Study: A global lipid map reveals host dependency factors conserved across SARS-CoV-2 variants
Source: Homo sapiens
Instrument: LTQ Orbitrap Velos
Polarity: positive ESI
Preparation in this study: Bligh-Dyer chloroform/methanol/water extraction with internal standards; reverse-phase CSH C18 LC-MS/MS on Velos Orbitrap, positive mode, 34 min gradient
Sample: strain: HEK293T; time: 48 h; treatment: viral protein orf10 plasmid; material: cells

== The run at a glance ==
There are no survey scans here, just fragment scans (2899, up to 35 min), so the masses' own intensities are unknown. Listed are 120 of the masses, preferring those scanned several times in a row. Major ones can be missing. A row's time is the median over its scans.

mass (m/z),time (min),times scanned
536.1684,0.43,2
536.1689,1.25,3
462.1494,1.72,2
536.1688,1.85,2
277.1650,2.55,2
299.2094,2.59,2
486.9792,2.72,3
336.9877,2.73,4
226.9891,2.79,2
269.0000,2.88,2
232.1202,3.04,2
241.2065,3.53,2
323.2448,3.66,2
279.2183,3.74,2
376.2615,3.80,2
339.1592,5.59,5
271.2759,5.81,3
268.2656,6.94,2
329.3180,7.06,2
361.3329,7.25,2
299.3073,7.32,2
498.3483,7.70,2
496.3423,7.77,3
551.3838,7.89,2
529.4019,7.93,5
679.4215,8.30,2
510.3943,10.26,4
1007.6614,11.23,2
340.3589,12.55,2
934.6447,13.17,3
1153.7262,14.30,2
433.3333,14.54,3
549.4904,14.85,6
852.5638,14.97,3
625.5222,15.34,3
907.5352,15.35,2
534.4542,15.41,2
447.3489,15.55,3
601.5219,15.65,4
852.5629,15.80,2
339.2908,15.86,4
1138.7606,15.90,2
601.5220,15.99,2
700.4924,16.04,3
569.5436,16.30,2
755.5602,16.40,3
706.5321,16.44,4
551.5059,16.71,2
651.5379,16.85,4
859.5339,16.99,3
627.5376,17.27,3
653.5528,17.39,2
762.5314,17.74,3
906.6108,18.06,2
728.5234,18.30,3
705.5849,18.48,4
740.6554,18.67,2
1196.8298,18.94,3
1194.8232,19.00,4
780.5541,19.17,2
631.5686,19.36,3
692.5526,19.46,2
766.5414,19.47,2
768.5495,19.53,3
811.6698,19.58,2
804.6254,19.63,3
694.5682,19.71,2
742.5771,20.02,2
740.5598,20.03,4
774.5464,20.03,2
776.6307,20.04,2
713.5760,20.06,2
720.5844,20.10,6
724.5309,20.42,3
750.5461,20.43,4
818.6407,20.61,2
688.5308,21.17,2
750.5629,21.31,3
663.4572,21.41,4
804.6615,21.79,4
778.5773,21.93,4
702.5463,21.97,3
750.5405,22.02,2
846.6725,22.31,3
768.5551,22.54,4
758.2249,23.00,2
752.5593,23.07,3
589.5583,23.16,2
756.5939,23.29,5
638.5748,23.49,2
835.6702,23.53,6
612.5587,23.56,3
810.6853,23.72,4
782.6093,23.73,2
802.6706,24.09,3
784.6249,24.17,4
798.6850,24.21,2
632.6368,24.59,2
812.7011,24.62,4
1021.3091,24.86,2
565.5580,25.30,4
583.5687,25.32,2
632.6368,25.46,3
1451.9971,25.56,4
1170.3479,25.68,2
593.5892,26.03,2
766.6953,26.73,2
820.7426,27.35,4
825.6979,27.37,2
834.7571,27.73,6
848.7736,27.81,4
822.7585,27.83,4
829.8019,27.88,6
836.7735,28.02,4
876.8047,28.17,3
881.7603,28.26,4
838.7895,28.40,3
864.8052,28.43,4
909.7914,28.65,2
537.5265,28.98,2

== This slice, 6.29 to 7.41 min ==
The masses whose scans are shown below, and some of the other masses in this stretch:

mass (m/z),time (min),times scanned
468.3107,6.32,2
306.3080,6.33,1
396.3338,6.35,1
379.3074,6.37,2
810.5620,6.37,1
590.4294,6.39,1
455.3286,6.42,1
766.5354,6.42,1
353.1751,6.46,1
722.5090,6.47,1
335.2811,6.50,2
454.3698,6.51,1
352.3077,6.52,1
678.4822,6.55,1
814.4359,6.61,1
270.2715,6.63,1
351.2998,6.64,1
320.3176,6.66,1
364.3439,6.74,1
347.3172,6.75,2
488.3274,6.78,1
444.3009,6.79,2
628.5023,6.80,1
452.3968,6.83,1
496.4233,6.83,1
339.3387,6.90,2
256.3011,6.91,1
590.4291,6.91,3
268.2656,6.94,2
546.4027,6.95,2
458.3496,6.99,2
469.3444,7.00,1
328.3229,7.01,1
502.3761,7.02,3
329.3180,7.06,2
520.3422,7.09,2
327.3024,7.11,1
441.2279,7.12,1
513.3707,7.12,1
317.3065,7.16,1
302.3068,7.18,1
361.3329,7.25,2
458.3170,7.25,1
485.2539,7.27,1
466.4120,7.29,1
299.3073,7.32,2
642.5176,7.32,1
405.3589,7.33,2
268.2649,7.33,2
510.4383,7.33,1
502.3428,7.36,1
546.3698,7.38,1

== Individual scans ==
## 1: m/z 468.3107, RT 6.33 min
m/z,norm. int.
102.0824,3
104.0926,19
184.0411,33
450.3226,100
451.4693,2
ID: The ion is C22H47NO7P+. This scan alone may not settle the call. Some main peaks are unassigned, so the spectrum may be mixed.

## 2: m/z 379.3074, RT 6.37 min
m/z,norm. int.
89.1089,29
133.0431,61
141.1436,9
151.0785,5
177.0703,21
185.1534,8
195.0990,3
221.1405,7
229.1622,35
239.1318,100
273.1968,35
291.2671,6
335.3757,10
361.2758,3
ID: The ion is C20H43O6+. This scan alone may not settle the call. Some main peaks are unassigned, so the spectrum may be mixed.

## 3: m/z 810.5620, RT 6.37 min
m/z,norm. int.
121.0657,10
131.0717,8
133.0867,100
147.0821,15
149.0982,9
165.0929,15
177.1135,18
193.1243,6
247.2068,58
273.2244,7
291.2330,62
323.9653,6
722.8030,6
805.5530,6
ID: Tentatively CCCCCCCCCc1ccc(OCCOCCOCCOCCOCCOCCOCCOCCOCCOCCOCCOCCOCCO)cc1 or a related isomer (C41H76O14, [M+NH4]+). (p = 0.52). Class: Phenol ethers.
Structure candidates for C41H76O14 [M+NH4]+, most likely first:
  CCCCCCCCCc1ccc(OCCOCCOCCOCCOCCOCCOCCOCCOCCOCCOCCOCCOCCO)cc1 (38%)
  CCC(C)CCC(CC)c1ccc(OCCOCCOCCOCCOCCOCCOCCOCCOCCOCCOCCOCCOCCO)cc1 (6%)
  CCCCCCC(C)(C)c1ccc(OCCOCCOCCOCCOCCOCCOCCOCCOCCOCCOCCOCCOCCO)cc1 (5%)
  CCCCCC(C)(CC)c1ccc(OCCOCCOCCOCCOCCOCCOCCOCCOCCOCCOCCOCCOCCO)cc1 (4%)
  none of these (47%)
Peak formulas, by exact mass:
  291.2330 C19H31O2+
  247.2068 C17H27O+
  177.1135 C8H17O4+
  147.0821 C10H11O+
  133.0867 C6H13O3+
  131.0717 C6H11O3+
  121.0657 C8H9O+

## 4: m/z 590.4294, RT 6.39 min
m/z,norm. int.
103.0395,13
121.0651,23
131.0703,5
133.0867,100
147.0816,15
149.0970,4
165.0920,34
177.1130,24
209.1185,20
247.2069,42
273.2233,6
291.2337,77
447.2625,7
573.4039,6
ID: Tentatively CCCCCCCCCc1ccc(OCCOCCOCCOCCOCCOCCOCCOCCO)cc1 or a related isomer (C31H56O9, [M+NH4]+). (p = 0.52).
Structure candidates for C31H56O9 [M+NH4]+, most likely first:
  CCCCCCCCCc1ccc(OCCOCCOCCOCCOCCOCCOCCOCCO)cc1 (29%)
  CCC(C)CCC(CC)c1ccc(OCCOCCOCCOCCOCCOCCOCCOCCO)cc1 (4%)
  CCCCCCC(C)(C)c1ccc(OCCOCCOCCOCCOCCOCCOCCOCCO)cc1 (4%)
  CCCCC(CCCC)c1ccc(OCCOCCOCCOCCOCCOCCOCCOCCO)cc1 (3%)
  none of these (60%)
Peak formulas, by exact mass:
  573.4039 C31H57O9+ loss of NH3
  291.2337 C19H31O2+
  273.2233 C19H29O+
  247.2069 C17H27O+
  209.1185 C12H17O3+
  165.0920 C10H13O2+
  147.0816 C10H11O+
  131.0703 C6H11O3+
  121.0651 C8H9O+
  103.0395 C4H7O3+

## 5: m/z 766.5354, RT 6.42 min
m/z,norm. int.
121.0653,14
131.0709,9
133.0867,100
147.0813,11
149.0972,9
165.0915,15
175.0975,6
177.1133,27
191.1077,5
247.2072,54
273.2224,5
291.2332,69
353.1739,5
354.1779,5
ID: Tentatively CCCCCCCCCc1ccc(OCCOCCOCCOCCOCCOCCOCCOCCOCCOCCOCCOCCO)cc1 or a related isomer (C39H72O13, [M+NH4]+). (p = 0.52). Class: Phenol ethers.
Structure candidates for C39H72O13 [M+NH4]+, most likely first:
  CCCCCCCCCc1ccc(OCCOCCOCCOCCOCCOCCOCCOCCOCCOCCOCCOCCO)cc1 (36%)
  CCC(C)CCC(CC)c1ccc(OCCOCCOCCOCCOCCOCCOCCOCCOCCOCCOCCOCCO)cc1 (4%)
  CCCCCCC(C)(C)c1ccc(OCCOCCOCCOCCOCCOCCOCCOCCOCCOCCOCCOCCO)cc1 (3%)
  none of these (57%)
Peak formulas, by exact mass:
  354.1779 C14H28NO9+
  291.2332 C19H31O2+
  273.2224 C19H29O+
  247.2072 C17H27O+
  191.1077 C12H15O2+
  177.1133 C8H17O4+
  175.0975 C8H15O4+
  165.0915 C10H13O2+
  149.0972 C10H13O+
  147.0813 C10H11O+
  133.0867 C6H13O3+
  131.0709 C6H11O3+
  121.0653 C8H9O+

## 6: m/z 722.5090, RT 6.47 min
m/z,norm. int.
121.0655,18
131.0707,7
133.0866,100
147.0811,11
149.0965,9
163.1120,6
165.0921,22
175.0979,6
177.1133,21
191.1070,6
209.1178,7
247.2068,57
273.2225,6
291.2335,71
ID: Tentatively CCCCCCCCCc1ccc(OCCOCCOCCOCCOCCOCCOCCOCCOCCOCCOCCO)cc1 or a related isomer (C37H68O12, [M+NH4]+). (p = 0.53). Class: Phenol ethers.
Structure candidates for C37H68O12 [M+NH4]+, most likely first:
  CCCCCCCCCc1ccc(OCCOCCOCCOCCOCCOCCOCCOCCOCCOCCOCCO)cc1 (39%)
  CCCCCCC(C)(C)c1ccc(OCCOCCOCCOCCOCCOCCOCCOCCOCCOCCOCCO)cc1 (5%)
  CCC(C)CCC(CC)c1ccc(OCCOCCOCCOCCOCCOCCOCCOCCOCCOCCOCCO)cc1 (5%)
  CCCCCC(C)(CC)c1ccc(OCCOCCOCCOCCOCCOCCOCCOCCOCCOCCOCCO)cc1 (4%)
  none of these (47%)
Peak formulas, by exact mass:
  291.2335 C19H31O2+
  273.2225 C19H29O+
  247.2068 C17H27O+
  209.1178 C12H17O3+
  191.1070 C12H15O2+
  177.1133 C8H17O4+
  175.0979 C8H15O4+
  165.0921 C10H13O2+
  163.1120 C11H15O+
  149.0965 C10H13O+
  147.0811 C10H11O+
  133.0866 C6H13O3+
  131.0707 C6H11O3+
  121.0655 C8H9O+

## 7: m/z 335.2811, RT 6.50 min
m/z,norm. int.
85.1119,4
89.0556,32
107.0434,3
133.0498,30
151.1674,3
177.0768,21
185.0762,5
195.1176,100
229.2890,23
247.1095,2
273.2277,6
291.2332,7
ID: The ion is C18H39O5+. This scan alone may not settle the call. Some main peaks are unassigned, so the spectrum may be mixed.

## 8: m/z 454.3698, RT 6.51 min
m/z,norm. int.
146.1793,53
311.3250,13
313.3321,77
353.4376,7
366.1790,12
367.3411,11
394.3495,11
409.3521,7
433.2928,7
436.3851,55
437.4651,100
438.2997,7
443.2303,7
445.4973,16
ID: Best ion formula, uncertain: C30H48NO2+. This scan alone may not settle the call. Some main peaks are unassigned, so the spectrum may be mixed.

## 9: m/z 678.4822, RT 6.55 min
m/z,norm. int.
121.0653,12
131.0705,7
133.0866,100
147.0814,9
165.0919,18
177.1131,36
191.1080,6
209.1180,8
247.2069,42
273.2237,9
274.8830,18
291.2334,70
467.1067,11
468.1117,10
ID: Tentatively CCCCCCCCCc1ccc(OCCOCCOCCOCCOCCOCCOCCOCCOCCOCCO)cc1 or a related isomer (C35H64O11, [M+NH4]+). (p = 0.52). Class: Phenol ethers.
Structure candidates for C35H64O11 [M+NH4]+, most likely first:
  CCCCCCCCCc1ccc(OCCOCCOCCOCCOCCOCCOCCOCCOCCOCCO)cc1 (34%)
  CC(C)CC(C)CC(C)c1ccc(OCCOCCOCCOCCOCCOCCOCCOCCOCCOCCO)cc1 (6%)
  CCC(C)CCC(CC)c1ccc(OCCOCCOCCOCCOCCOCCOCCOCCOCCOCCO)cc1 (6%)
  CCCCCCC(C)(C)c1ccc(OCCOCCOCCOCCOCCOCCOCCOCCOCCOCCO)cc1 (4%)
  CC(C)CCCCCCc1ccc(OCCOCCOCCOCCOCCOCCOCCOCCOCCOCCO)cc1 (3%)
  none of these (47%)
Peak formulas, by exact mass:
  291.2334 C19H31O2+
  247.2069 C17H27O+
  209.1180 C12H17O3+
  191.1080 C12H15O2+
  177.1131 C8H17O4+
  165.0919 C10H13O2+
  147.0814 C10H11O+
  133.0866 C6H13O3+
  131.0705 C6H11O3+
  121.0653 C8H9O+

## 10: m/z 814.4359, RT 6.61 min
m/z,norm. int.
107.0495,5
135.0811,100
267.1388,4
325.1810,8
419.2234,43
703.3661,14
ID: [M+NH4]+ of C51H56O8; best candidate, uncertain: CC(C)(c1ccc(O)cc1)c1ccc(OCC(O)COc2ccc(C(C)(C)c3ccc(OCC(O)COc4ccc(C(C)(C)c5ccc(O)cc5)cc4)cc3)cc2)cc1. (p = 0.60). Class: Benzene and substituted derivatives.
Structure candidates for C51H56O8 [M+NH4]+, most likely first:
  CC(C)(c1ccc(O)cc1)c1ccc(OCC(O)COc2ccc(C(C)(C)c3ccc(OCC(O)COc4ccc(C(C)(C)c5ccc(O)cc5)cc4)cc3)cc2)cc1 (60%)
  none of these (40%)
Peak formulas, by exact mass:
  703.3661 C45H51O7+
  419.2234 C27H31O4+
  325.1810 C21H25O3+
  135.0811 C9H11O+
  107.0495 C7H7O+

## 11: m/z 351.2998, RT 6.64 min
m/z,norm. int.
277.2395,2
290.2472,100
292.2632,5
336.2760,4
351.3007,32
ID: Best ion formula, uncertain: C19H40N2NaO2+. (p = 0.68). Class: Fatty Acyls.
Peak formulas, by exact mass:
  351.3007 precursor
  292.2632 C17H35NNaO+ loss of C2H5NO
  290.2472 C17H33NNaO+ loss of C2H7NO

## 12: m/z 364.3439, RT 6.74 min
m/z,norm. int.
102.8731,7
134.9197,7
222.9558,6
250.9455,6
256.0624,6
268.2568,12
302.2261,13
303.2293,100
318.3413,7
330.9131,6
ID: The ion is C20H46NO4+. Another ion of the same compound would help confirm this. Some main peaks are unassigned, so the spectrum may be mixed.

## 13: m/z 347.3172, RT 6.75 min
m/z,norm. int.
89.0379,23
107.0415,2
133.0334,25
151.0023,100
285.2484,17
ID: The ion is C20H43O4+. This scan alone may not settle the call.

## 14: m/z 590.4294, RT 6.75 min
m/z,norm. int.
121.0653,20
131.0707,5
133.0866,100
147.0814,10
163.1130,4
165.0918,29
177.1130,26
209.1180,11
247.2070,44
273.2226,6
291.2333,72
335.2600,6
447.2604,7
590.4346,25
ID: Tentatively CCCCCCCCCc1ccc(OCCOCCOCCOCCOCCOCCOCCOCCO)cc1 or a related isomer (C31H56O9, [M+NH4]+). (p = 0.52).
Structure candidates for C31H56O9 [M+NH4]+, most likely first:
  CCCCCCCCCc1ccc(OCCOCCOCCOCCOCCOCCOCCOCCO)cc1 (32%)
  CCCCCCC(C)(C)c1ccc(OCCOCCOCCOCCOCCOCCOCCOCCO)cc1 (6%)
  CCC(C)CCC(CC)c1ccc(OCCOCCOCCOCCOCCOCCOCCOCCO)cc1 (4%)
  CCCCC(CCCC)c1ccc(OCCOCCOCCOCCOCCOCCOCCOCCO)cc1 (4%)
  CCCCCC(C)(CC)c1ccc(OCCOCCOCCOCCOCCOCCOCCOCCO)cc1 (3%)
  none of these (51%)
Peak formulas, by exact mass:
  590.4346 precursor
  447.2604 C22H39O9+
  291.2333 C19H31O2+
  273.2226 C19H29O+
  247.2070 C17H27O+
  209.1180 C12H17O3+
  165.0918 C10H13O2+
  163.1130 C11H15O+
  147.0814 C10H11O+
  131.0707 C6H11O3+
  121.0653 C8H9O+

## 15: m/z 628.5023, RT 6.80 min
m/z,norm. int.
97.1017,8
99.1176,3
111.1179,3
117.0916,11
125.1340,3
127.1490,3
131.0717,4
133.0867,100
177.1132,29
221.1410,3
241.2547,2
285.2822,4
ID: Ion C32H70NO10+, likely [M+NH4]+ of C32H66O10; structure open. (p = 0.97).
Peak formulas, by exact mass:
  177.1132 C8H17O4+
  133.0867 C6H13O3+
  117.0916 C6H13O2+
  97.1017 C7H13+

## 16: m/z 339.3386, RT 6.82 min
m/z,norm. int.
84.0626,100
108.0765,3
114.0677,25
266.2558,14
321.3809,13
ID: The ion is C21H43N2O+. This scan alone may not settle the call. Some main peaks are unassigned, so the spectrum may be mixed.

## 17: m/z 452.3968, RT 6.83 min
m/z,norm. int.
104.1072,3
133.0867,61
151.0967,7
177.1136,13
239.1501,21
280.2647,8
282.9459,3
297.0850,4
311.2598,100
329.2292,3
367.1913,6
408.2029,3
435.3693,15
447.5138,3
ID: The ion is C24H54NO6+. (p = 0.95).
Peak formulas, by exact mass:
  435.3693 C24H51O6+ loss of NH3
  239.1501 C10H23O6+
  151.0967 C6H15O4+

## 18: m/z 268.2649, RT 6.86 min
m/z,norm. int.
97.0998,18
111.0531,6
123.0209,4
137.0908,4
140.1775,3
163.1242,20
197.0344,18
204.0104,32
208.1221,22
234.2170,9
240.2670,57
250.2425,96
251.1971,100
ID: Best ion formula, uncertain: C17H34NO+. This scan alone may not settle the call. Some main peaks are unassigned, so the spectrum may be mixed.

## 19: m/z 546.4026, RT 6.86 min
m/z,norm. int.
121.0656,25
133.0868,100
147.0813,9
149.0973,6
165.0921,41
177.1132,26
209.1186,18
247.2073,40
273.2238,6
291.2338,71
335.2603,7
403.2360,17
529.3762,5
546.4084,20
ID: Tentatively CCCCCCCCCc1ccc(OCCOCCOCCOCCOCCOCCOCCO)cc1 or a related isomer (C29H52O8, [M+NH4]+). (p = 0.51).
Structure candidates for C29H52O8 [M+NH4]+, most likely first:
  CCCCCCCCCc1ccc(OCCOCCOCCOCCOCCOCCOCCO)cc1 (21%)
  CCCCCCC(C)(C)c1ccc(OCCOCCOCCOCCOCCOCCOCCO)cc1 (17%)
  none of these (62%)
Peak formulas, by exact mass:
  546.4084 precursor
  529.3762 C29H53O8+ loss of NH3
  291.2338 C19H31O2+
  247.2073 C17H27O+
  209.1186 C12H17O3+
  165.0921 C10H13O2+
  149.0973 C10H13O+
  147.0813 C10H11O+
  121.0656 C8H9O+

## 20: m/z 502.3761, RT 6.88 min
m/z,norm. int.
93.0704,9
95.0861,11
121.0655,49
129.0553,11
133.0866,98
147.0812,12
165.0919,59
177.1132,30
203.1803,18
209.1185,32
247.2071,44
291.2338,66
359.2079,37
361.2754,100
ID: The ion is C27H52NO7+. (p = 0.95).
Peak formulas, by exact mass:
  359.2079 C18H31O7+
  247.2071 C17H27O+
  209.1185 C12H17O3+
  203.1803 C15H23+
  165.0919 C10H13O2+
  147.0812 C10H11O+
  129.0553 C6H9O3+
  121.0655 C8H9O+
  95.0861 C7H11+
  93.0704 C7H9+

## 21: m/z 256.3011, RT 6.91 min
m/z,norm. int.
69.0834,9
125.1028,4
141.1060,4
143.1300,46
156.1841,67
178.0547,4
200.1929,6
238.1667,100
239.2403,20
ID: Best ion formula, uncertain: C17H38N+. This scan alone may not settle the call. Some main peaks are unassigned, so the spectrum may be mixed.

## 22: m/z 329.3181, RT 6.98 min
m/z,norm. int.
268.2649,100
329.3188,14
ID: The ion is C19H41N2O2+. This scan alone may not settle the call. (p = 0.94).
Peak formulas, by exact mass:
  329.3188 precursor
  268.2649 C17H34NO+ loss of C2H7NO

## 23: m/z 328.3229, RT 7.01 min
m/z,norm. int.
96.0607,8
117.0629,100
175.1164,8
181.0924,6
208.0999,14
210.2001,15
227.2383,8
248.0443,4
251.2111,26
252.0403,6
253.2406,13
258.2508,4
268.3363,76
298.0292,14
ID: Best ion formula, uncertain: C20H42NO2+. This scan alone may not settle the call. Some main peaks are unassigned, so the spectrum may be mixed.

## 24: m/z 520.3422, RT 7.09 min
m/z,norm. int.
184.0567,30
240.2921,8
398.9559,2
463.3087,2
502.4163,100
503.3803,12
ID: The ion is C26H51NO7P+. This scan alone may not settle the call. Some main peaks are unassigned, so the spectrum may be mixed.

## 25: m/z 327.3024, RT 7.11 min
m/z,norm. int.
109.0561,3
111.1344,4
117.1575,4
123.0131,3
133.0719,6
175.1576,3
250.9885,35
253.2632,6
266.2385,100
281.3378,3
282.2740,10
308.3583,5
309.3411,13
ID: Best ion formula, uncertain: C19H39N2O2+. This scan alone may not settle the call. Some main peaks are unassigned, so the spectrum may be mixed.

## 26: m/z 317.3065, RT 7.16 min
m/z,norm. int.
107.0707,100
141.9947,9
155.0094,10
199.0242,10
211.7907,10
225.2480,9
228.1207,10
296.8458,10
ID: The ion is C19H41O3+. This scan alone may not settle the call. (p = 0.97).
Peak formulas, by exact mass:
  107.0707 C4H11O3+

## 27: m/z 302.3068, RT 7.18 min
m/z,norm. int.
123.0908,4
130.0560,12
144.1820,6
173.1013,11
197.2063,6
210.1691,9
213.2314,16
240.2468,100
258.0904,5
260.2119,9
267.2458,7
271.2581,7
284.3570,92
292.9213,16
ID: The ion is C18H40NO2+. Some main peaks are unassigned, so the spectrum may be mixed.

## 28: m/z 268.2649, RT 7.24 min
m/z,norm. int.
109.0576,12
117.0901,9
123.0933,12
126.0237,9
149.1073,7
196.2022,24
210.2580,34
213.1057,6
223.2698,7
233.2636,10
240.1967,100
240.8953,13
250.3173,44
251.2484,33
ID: Best ion formula, uncertain: C17H34NO+. This scan alone may not settle the call. Some main peaks are unassigned, so the spectrum may be mixed.

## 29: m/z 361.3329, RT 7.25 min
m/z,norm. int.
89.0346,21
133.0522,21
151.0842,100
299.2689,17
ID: The ion is C21H45O4+. This scan alone may not settle the call. Some main peaks are unassigned, so the spectrum may be mixed.

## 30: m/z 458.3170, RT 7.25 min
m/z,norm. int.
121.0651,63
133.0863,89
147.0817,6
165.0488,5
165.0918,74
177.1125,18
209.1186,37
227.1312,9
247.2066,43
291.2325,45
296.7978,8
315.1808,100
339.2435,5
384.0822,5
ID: Fragments with one fitting formula: 165.0918 C10H13O2+, 133.0863 C6H13O3+, 121.0651 C8H9O+. Commonly read as 133.0863 (polyethylene glycol unit), though other structures fit. Formula: undetermined. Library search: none.

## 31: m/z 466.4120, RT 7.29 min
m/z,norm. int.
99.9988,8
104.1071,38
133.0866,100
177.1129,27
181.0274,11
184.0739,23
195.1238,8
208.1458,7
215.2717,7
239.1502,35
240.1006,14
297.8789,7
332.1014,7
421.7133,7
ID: Best ion formula, uncertain: C25H56NO6+. Another ion of the same compound would help confirm this. (p = 0.62).
Peak formulas, by exact mass:
  239.1502 C10H23O6+
  195.1238 C8H19O5+

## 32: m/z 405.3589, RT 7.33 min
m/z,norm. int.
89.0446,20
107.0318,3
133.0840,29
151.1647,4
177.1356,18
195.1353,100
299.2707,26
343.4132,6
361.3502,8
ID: The ion is C23H49O5+. This scan alone may not settle the call. Some main peaks are unassigned, so the spectrum may be mixed.

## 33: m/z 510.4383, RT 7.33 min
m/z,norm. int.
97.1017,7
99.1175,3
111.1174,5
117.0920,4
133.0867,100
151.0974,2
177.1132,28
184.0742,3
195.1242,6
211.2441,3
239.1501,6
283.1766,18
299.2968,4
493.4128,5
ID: Tentatively CCCCCCCCCCCCCCCOCCOCCOCCOCCOCCOCCO or a related isomer (C27H56O7, [M+NH4]+). (p = 0.53). Class: Organooxygen compounds.
Structure candidates for C27H56O7 [M+NH4]+, most likely first:
  CCCCCCCCCCCCCCCOCCOCCOCCOCCOCCOCCO (27%)
  none of these (73%)
Peak formulas, by exact mass:
  493.4128 C27H57O7+ loss of NH3
  283.1766 C12H27O7+
  239.1501 C10H23O6+
  195.1242 C8H19O5+
  111.1174 C8H15+
  97.1017 C7H13+

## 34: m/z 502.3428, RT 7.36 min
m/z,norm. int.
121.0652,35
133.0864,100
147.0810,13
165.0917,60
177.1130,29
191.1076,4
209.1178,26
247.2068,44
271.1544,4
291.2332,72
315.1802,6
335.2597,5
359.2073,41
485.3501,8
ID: Fragments with one fitting formula: 165.0917 C10H13O2+, 133.0864 C6H13O3+, 121.0652 C8H9O+. Commonly read as 133.0864 (polyethylene glycol unit), though other structures fit. Formula: undetermined. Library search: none.

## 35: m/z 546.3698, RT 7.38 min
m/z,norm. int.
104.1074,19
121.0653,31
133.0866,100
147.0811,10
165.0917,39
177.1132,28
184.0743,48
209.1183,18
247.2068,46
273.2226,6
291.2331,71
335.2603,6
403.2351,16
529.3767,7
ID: Fragments with one fitting formula: 133.0866 C6H13O3+, 121.0653 C8H9O+, 104.1074 C5H14NO+. Commonly read as 133.0866 (polyethylene glycol unit), 104.1074 (choline), though other structures fit. Formula: undetermined. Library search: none.

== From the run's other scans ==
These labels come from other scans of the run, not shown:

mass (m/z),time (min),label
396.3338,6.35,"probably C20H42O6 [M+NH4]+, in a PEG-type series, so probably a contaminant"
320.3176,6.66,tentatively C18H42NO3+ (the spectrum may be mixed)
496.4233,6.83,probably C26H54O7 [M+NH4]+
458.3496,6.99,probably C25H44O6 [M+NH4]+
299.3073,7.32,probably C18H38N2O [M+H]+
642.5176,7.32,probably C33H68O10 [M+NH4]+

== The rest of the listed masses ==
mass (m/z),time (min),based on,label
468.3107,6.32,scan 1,probably C22H47NO7P+ (the spectrum may be mixed)
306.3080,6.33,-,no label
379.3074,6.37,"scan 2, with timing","probably [M+H]+ of the molecule that gives 396.3338 (C20H42O6), in a PEG-type series, so probably a contaminant"
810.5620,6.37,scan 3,"tentatively CCCCCCCCCc1ccc(OCCOCCOCCOCCOCCOCCOCCOCCOCCOCCOCCOCCOCCO)cc1 or an isomer, C41H76O14 [M+NH4]+, usually a lab contaminant"
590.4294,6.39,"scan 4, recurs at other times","tentatively CCCCCCCCCc1ccc(OCCOCCOCCOCCOCCOCCOCCOCCO)cc1 or an isomer, C31H56O9 [M+NH4]+, usually a lab contaminant (perhaps background, or a peak's tail)"
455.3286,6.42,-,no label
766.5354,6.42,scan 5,"tentatively CCCCCCCCCc1ccc(OCCOCCOCCOCCOCCOCCOCCOCCOCCOCCOCCOCCO)cc1 or an isomer, C39H72O13 [M+NH4]+, usually a lab contaminant"
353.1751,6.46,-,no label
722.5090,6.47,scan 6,"tentatively CCCCCCCCCc1ccc(OCCOCCOCCOCCOCCOCCOCCOCCOCCOCCOCCO)cc1 or an isomer, C37H68O12 [M+NH4]+, usually a lab contaminant"
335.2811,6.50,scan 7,probably C18H39O5+ (the spectrum may be mixed)
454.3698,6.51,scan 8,tentatively C30H48NO2+ (the spectrum may be mixed)
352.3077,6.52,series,"probably a PEG-type polymer or detergent, one of a series with steps of C2H4O"
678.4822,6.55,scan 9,"tentatively CCCCCCCCCc1ccc(OCCOCCOCCOCCOCCOCCOCCOCCOCCOCCO)cc1 or an isomer, C35H64O11 [M+NH4]+, usually a lab contaminant"
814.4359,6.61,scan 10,"tentatively CC(C)(c1ccc(O)cc1)c1ccc(OCC(O)COc2ccc(C(C)(C)c3ccc(OCC(O)COc4ccc(C(C)(C)c5ccc(O)cc5)cc4)cc3)cc2)cc1, C51H56O8 [M+NH4]+, usually a lab contaminant"
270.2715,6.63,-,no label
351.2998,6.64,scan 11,tentatively C19H40N2NaO2+
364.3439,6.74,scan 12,probably C20H46NO4+ (the spectrum may be mixed)
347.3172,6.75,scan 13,probably C20H43O4+
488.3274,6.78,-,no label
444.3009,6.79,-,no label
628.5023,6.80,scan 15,probably C32H66O10 [M+NH4]+
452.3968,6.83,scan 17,C24H54NO6+
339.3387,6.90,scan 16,probably C21H43N2O+ (the spectrum may be mixed)
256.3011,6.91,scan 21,tentatively C17H38N+ (the spectrum may be mixed)
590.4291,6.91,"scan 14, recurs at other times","tentatively CCCCCCCCCc1ccc(OCCOCCOCCOCCOCCOCCOCCOCCO)cc1 or an isomer, C31H56O9 [M+NH4]+, usually a lab contaminant (perhaps background, or a peak's tail)"
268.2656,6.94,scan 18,tentatively C17H34NO+ (the spectrum may be mixed)
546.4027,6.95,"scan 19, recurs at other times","tentatively CCCCCCCCCc1ccc(OCCOCCOCCOCCOCCOCCOCCO)cc1 or an isomer, C29H52O8 [M+NH4]+, usually a lab contaminant (perhaps background, or a peak's tail)"
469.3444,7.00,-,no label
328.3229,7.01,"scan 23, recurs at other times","tentatively C20H42NO2+ (the spectrum may be mixed) (perhaps background, or a peak's tail)"
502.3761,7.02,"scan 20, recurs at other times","C27H52NO7+ (perhaps background, or a peak's tail)"
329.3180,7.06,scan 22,probably C19H41N2O2+
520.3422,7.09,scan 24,probably C26H51NO7P+ (the spectrum may be mixed)
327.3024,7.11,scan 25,tentatively C19H39N2O2+ (the spectrum may be mixed)
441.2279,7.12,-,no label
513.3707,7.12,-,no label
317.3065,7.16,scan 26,probably C19H41O3+
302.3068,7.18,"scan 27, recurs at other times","probably C18H40NO2+ (the spectrum may be mixed) (perhaps background, or a peak's tail)"
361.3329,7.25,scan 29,probably C21H45O4+ (the spectrum may be mixed)
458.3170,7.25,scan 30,no label
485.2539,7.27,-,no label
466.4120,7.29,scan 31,tentatively C25H56NO6+
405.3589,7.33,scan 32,probably C23H49O5+ (the spectrum may be mixed)
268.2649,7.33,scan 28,tentatively C17H34NO+ (the spectrum may be mixed)
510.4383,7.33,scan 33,"tentatively CCCCCCCCCCCCCCCOCCOCCOCCOCCOCCOCCO or an isomer, C27H56O7 [M+NH4]+, usually a lab contaminant"
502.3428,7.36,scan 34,no label
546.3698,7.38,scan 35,no label

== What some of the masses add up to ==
- At 6.35 min, 2 masses probably come from one molecule, C20H42O6, in a PEG-type series, so probably a contaminant: 396.3338 [M+NH4]+ and 379.3074 [M+H]+.